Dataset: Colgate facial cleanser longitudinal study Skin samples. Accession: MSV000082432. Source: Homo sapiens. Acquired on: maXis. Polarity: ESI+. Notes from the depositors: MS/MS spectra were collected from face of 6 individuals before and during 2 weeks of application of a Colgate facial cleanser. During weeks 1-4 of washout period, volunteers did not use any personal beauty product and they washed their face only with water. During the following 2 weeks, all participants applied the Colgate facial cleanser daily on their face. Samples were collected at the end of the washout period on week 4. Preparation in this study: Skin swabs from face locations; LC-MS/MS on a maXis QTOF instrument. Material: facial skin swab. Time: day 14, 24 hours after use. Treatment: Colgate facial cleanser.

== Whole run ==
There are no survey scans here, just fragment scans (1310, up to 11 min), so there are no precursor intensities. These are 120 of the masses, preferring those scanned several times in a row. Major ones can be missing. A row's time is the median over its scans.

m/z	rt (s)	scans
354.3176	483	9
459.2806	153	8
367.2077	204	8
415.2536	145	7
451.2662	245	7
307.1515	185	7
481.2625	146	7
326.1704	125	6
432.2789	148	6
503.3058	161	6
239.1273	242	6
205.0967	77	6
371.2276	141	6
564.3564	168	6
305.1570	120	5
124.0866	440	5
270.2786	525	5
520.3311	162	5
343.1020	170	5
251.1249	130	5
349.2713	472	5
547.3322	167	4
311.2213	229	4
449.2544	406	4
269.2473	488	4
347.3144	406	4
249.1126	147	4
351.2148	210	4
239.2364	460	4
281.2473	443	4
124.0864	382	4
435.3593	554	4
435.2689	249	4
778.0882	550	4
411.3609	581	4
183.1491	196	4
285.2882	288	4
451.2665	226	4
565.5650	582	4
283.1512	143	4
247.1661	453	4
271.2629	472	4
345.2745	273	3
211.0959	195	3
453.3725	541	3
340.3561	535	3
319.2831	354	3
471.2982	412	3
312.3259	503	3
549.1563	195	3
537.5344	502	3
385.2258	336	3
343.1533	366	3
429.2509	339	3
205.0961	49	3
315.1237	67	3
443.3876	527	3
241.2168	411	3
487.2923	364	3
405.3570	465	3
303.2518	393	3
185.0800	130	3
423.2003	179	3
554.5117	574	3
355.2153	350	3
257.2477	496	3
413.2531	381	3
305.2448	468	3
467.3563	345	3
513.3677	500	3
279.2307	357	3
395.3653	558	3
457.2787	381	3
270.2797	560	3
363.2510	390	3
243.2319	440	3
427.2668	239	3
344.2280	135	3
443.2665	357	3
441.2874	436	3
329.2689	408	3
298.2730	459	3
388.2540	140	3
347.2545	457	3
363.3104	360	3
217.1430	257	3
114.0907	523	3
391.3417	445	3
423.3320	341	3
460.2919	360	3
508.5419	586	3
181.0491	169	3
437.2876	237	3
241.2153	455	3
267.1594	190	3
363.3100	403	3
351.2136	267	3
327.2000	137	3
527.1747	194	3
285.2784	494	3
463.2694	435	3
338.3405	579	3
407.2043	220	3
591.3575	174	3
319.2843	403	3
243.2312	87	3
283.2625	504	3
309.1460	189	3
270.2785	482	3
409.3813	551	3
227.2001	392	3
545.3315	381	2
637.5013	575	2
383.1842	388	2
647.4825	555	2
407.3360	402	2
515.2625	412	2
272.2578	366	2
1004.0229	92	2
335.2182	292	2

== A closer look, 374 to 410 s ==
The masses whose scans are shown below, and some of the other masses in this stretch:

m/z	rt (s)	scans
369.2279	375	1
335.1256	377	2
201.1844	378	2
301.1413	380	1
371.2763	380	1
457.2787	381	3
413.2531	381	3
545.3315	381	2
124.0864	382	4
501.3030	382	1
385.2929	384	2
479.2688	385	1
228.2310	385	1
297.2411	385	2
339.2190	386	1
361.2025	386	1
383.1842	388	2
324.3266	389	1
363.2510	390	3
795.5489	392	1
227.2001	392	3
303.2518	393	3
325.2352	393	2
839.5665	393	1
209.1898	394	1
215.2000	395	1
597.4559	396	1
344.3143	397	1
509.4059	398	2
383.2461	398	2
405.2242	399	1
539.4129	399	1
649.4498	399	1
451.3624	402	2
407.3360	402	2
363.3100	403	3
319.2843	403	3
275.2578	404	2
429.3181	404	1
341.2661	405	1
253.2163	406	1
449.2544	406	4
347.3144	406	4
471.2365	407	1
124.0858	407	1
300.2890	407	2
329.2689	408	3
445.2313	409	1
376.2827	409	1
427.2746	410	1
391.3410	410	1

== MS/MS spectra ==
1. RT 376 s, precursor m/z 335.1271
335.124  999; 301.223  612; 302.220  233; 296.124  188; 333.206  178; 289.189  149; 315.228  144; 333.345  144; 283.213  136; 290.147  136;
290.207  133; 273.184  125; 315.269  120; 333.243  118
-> Ion formula probably C19H20NaO4+. This ion alone may not settle the call. Much of the strong signal is not assigned to this ion.

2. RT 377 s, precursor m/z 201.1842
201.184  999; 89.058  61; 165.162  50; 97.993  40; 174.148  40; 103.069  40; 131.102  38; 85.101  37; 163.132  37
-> Likely formula C12H24O2 ([M+H]+, ion C12H25O2+).

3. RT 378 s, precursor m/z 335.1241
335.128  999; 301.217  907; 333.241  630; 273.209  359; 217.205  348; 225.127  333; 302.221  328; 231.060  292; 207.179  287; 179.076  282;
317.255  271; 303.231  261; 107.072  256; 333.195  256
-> Ion formula C19H20NaO4+; adduct and structure open. This ion alone may not settle the call. Much of the strong signal is not assigned to this ion.

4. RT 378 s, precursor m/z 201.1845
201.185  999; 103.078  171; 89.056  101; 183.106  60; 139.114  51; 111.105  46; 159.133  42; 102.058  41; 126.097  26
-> Likely formula C12H24O2 ([M+H]+, ion C12H25O2+).

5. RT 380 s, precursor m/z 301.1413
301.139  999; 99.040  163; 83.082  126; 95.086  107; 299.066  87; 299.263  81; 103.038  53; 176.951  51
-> Ion formula probably C16H22NaO4+. A better scan would help confirm this.

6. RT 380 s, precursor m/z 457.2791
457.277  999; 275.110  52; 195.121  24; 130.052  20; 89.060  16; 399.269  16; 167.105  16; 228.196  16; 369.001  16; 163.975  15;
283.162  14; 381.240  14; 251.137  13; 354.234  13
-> Ion formula probably C22H42NaO8+. A better scan would help confirm this.

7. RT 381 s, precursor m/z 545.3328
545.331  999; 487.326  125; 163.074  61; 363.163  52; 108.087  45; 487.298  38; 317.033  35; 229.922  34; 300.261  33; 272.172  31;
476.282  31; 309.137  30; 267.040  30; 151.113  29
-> Ion formula probably C26H50NaO10+. A better scan would help confirm this.

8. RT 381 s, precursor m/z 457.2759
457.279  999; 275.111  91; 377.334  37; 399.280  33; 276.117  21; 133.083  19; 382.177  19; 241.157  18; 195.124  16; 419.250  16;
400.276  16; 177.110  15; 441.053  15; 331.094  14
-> Likely formula C22H42O8 ([M+Na]+, ion C22H42NaO8+).

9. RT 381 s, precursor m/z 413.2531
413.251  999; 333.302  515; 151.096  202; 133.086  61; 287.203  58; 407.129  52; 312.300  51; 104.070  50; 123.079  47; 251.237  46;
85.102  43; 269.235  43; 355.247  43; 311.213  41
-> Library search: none. No confident formula. By mass alone: 104.070 C4H10NO2+, 85.102 C6H13+.

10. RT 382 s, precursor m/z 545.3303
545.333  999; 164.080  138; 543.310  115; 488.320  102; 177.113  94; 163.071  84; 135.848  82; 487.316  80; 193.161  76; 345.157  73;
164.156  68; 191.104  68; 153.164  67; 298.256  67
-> Ion formula C26H50NaO10+; adduct and structure open. A better scan would help confirm this.

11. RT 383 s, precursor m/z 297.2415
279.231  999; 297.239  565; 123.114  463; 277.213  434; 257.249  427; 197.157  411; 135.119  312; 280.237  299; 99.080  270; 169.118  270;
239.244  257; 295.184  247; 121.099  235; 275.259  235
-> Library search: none. No confident formula. Mass differences fit H2O to 279.231.

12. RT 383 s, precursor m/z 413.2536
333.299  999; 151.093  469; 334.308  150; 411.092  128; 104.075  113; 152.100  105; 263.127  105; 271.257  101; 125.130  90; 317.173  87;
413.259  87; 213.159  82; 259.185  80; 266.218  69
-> Ion formula probably C19H41O7S+. A better scan would help confirm this.

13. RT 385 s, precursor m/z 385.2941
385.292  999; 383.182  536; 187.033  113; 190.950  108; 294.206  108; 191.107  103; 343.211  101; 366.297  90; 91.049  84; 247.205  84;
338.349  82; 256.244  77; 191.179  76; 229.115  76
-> Ion formula probably C20H42NaO5+. This ion alone may not settle the call.

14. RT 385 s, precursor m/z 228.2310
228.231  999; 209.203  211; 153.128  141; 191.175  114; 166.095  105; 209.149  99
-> Ion formula probably C14H30NO+. A better scan would help confirm this.

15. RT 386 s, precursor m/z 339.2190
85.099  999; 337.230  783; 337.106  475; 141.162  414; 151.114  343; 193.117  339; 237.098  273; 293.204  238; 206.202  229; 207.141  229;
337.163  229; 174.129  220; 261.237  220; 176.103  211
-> Ion formula probably C16H35O5S+. A better scan would help confirm this. Much of the strong signal is not assigned to this ion.

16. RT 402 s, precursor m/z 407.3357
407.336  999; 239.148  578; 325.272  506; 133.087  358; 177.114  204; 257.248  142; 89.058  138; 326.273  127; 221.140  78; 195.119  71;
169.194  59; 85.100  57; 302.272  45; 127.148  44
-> [M+H]+ of C22H46O6; a weak lead is Laureth-5, CCCCCCCCCCCCOCCOCCOCCOCCOCCO or something close to it. Confidence 0.59.
Assigned peaks:
- 127.148 C9H19+
- 169.194 C12H25+
- 239.148 C10H23O6+
- 257.248 C16H33O2+
- 325.272 C20H37O3+
- 407.336 C22H47O6+ (precursor)

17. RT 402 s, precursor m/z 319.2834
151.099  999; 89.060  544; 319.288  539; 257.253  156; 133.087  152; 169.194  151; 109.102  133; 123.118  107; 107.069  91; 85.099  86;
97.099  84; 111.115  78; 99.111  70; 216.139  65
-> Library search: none. No confident formula. By mass alone: 169.194 C12H25+, 111.115 C8H15+, 109.102 C8H13+, 89.060 C4H9O2+. Commonly read as 89.060 (polyethylene glycol unit), though other structures fit.

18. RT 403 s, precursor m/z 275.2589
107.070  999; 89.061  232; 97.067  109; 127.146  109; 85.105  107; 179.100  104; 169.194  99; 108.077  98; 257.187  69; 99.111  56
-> Likely formula C16H34O3 ([M+H]+, ion C16H35O3+). A better scan would help confirm this. Confidence 0.83.
Assigned peaks:
- 107.070 C4H11O3+
- 169.194 C12H25+
Possible structures for C16H34O3 [M+H]+ (probability):
- 37% 2-(2-dodecoxyethoxy)ethanol, CCCCCCCCCCCCOCCOCCO
- 63% something else

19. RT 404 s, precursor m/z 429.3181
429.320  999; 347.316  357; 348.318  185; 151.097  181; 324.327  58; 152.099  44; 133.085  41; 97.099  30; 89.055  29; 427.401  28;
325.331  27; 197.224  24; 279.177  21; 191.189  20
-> Comes out with scan 16, and the two masses fit one molecule, C22H46O6, as [M+H]+ there and [M+Na]+ here. The ion is then C22H46NaO6+.
Assigned peaks:
- 151.097 C6H15O4+
- 279.177 C13H27O6+
- 347.316 C20H43O4+ loss of C2H3NaO2
- 429.320 C22H46NaO6+ (precursor)

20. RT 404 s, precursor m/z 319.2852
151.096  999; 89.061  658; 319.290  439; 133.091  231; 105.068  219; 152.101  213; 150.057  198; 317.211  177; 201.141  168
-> Ion formula C18H39O4+; adduct and structure open. A better scan would help confirm this.

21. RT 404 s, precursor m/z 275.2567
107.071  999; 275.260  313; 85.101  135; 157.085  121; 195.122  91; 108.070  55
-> [M+H]+ of C16H34O3; a weak lead is 2-(2-dodecoxyethoxy)ethanol, CCCCCCCCCCCCOCCOCCO or something close to it. A better scan would help confirm this. Confidence 0.60.
Assigned peaks:
- 85.101 C6H13+
- 107.071 C4H11O3+
- 275.260 C16H35O3+ (precursor)

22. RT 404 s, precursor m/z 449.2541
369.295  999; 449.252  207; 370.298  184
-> [M+Na]+ of C20H42O7S; probably 2-[2-(2-tetradecoxyethoxy)ethoxy]ethyl hydrogen sulfate, CCCCCCCCCCCCCCOCCOCCOCCOS(=O)(=O)O or a near isomer. Confidence 0.79.
Assigned peaks:
- 369.295 C20H42NaO4+ loss of SO3
- 449.252 C20H42NaO7S+ (precursor)

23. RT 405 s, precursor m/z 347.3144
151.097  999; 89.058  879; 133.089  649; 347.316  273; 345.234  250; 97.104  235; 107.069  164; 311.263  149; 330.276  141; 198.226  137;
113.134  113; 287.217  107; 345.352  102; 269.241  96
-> Ion formula C20H43O4+; adduct and structure open. A better scan would help confirm this. Much of the strong signal is not assigned to this ion.

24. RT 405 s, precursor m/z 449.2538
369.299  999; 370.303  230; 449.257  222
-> [M+Na]+ of C20H42O7S; probably 2-[2-(2-tetradecoxyethoxy)ethoxy]ethyl hydrogen sulfate, CCCCCCCCCCCCCCOCCOCCOCCOS(=O)(=O)O or a near isomer. Confidence 0.79. Class: Organic sulfuric acids and derivatives.
Assigned peaks:
- 369.299 C20H42NaO4+ loss of SO3
- 449.257 C20H42NaO7S+ (precursor)

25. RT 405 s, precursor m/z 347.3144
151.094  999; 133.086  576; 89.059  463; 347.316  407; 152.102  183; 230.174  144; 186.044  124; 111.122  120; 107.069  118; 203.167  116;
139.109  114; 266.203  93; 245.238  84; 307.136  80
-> Ion formula C20H43O4+; adduct and structure open. A better scan would help confirm this. Much of the strong signal is not assigned to this ion.

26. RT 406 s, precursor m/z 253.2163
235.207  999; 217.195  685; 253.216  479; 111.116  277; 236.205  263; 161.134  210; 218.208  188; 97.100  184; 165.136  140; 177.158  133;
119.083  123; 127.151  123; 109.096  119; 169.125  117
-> Likely formula C16H28O2 ([M+H]+, ion C16H29O2+). Confidence 0.87. Class: Lactones.
Assigned peaks:
- 111.116 C8H15+
- 217.195 C16H25+ loss of 2 H2O
- 235.207 C16H27O+ loss of H2O
- 253.216 C16H29O2+ (precursor)
Possible structures for C16H28O2 [M+H]+ (probability):
- 14% 5-[3-(2,4-diethylcyclopentyl)propyl]oxolan-2-one, CCC1CC(CC)C(CCCC2CCC(=O)O2)C1
- 5% 13,14-dimethyl-11-methylidene-oxacyclotetradecan-2-one, C=C1CCCCCCCCC(=O)OC(C)C(C)C1
- 81% something else

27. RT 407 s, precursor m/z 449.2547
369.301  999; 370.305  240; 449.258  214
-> Ion formula C20H42NaO7S+; adduct and structure open. A better scan would help confirm this. Much of the strong signal is not assigned to this ion.

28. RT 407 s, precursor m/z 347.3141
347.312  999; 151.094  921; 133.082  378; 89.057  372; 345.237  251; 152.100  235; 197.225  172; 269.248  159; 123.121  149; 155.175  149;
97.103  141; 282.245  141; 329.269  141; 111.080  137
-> Likely formula C20H42O4 ([M+H]+, ion C20H43O4+). Much of the strong signal is not assigned to this ion.

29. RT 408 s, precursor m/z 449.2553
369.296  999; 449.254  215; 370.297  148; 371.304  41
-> [M+Na]+ of C20H42O7S; probably 2-[2-(2-tetradecoxyethoxy)ethoxy]ethyl hydrogen sulfate, CCCCCCCCCCCCCCOCCOCCOCCOS(=O)(=O)O or a near isomer. Confidence 0.79. Class: Organic sulfuric acids and derivatives.
Assigned peaks:
- 369.296 C20H42NaO4+ loss of SO3
- 449.254 C20H42NaO7S+ (precursor)

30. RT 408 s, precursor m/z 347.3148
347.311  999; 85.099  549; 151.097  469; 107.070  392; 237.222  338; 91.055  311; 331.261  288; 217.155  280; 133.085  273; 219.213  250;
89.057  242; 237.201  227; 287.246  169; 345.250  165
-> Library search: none. No confident formula. By mass alone: 107.070 C4H11O3+, 91.055 C7H7+. Commonly read as 91.055 (benzyl or tropylium), though other structures fit.

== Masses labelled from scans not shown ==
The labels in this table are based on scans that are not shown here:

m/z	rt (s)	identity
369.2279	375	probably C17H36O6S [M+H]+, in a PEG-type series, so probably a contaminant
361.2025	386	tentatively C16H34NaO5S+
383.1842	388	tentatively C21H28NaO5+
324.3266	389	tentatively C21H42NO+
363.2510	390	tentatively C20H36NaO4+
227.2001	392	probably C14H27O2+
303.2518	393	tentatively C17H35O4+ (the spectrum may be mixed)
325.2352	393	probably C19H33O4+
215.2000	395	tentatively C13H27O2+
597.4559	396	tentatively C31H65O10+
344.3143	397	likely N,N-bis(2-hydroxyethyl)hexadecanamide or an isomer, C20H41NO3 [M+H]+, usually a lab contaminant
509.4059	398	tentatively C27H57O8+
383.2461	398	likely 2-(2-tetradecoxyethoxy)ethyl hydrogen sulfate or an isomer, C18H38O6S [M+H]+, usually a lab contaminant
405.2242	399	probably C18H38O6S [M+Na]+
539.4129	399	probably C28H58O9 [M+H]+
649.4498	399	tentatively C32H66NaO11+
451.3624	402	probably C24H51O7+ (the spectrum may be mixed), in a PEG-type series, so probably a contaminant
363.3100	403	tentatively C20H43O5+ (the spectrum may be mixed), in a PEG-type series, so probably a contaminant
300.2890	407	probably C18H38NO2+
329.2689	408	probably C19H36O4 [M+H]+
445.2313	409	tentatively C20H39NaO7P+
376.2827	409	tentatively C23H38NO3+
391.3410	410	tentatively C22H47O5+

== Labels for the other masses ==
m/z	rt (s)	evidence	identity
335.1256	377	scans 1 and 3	tentatively C19H20NaO4+ (the spectrum may be mixed)
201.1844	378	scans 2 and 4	probably C12H24O2 [M+H]+
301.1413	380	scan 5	tentatively C16H22NaO4+
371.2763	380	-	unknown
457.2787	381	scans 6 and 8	probably C22H42O8 [M+Na]+, in a PEG-type series, so probably a contaminant
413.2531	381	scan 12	tentatively C19H41O7S+, in a PEG-type series, so probably a contaminant
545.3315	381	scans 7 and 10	tentatively C26H50NaO10+, in a PEG-type series, so probably a contaminant
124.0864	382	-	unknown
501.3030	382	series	likely a PEG-type polymer or detergent, in a series with steps of C2H4O
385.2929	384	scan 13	tentatively C20H42NaO5+
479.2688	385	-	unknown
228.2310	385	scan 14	tentatively C14H30NO+
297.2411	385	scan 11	unknown
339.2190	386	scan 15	tentatively C16H35O5S+ (the spectrum may be mixed), in a PEG-type series, so probably a contaminant
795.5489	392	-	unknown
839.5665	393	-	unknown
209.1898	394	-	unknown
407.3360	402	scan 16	tentatively Laureth-5 or an isomer, C22H46O6 [M+H]+, usually a lab contaminant
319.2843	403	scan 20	probably C18H39O4+, in a PEG-type series, so probably a contaminant
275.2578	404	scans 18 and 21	tentatively 2-(2-dodecoxyethoxy)ethanol or an isomer, C16H34O3 [M+H]+, usually a lab contaminant
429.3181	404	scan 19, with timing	probably [M+Na]+ of the molecule that gives 407.3360 (tentatively Laureth-5 or an isomer), usually a lab contaminant
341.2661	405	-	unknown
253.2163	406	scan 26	probably C16H28O2 [M+H]+
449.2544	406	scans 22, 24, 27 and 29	likely 2-[2-(2-tetradecoxyethoxy)ethoxy]ethyl hydrogen sulfate or an isomer, C20H42O7S [M+Na]+, usually a lab contaminant
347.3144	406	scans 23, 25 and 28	probably C20H42O4 [M+H]+ (the spectrum may be mixed)
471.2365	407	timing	probably [M+2Na-H]+ of the molecule that gives 449.2544 (C20H42O7S), usually a lab contaminant
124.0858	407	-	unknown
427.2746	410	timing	probably [M+H]+ of the molecule that gives 449.2544 (C20H42O7S), usually a lab contaminant

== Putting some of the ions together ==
- At 402 s, 2 masses probably come from one molecule, tentatively Laureth-5 or an isomer (C22H46O6), usually a lab contaminant: 407.3360 [M+H]+ and 429.3181 [M+Na]+.
- At 406 s, 3 masses probably come from one molecule, likely 2-[2-(2-tetradecoxyethoxy)ethoxy]ethyl hydrogen sulfate or an isomer (C20H42O7S), usually a lab contaminant: 449.2544 [M+Na]+, 427.2746 [M+H]+ and 471.2365 [M+2Na-H]+.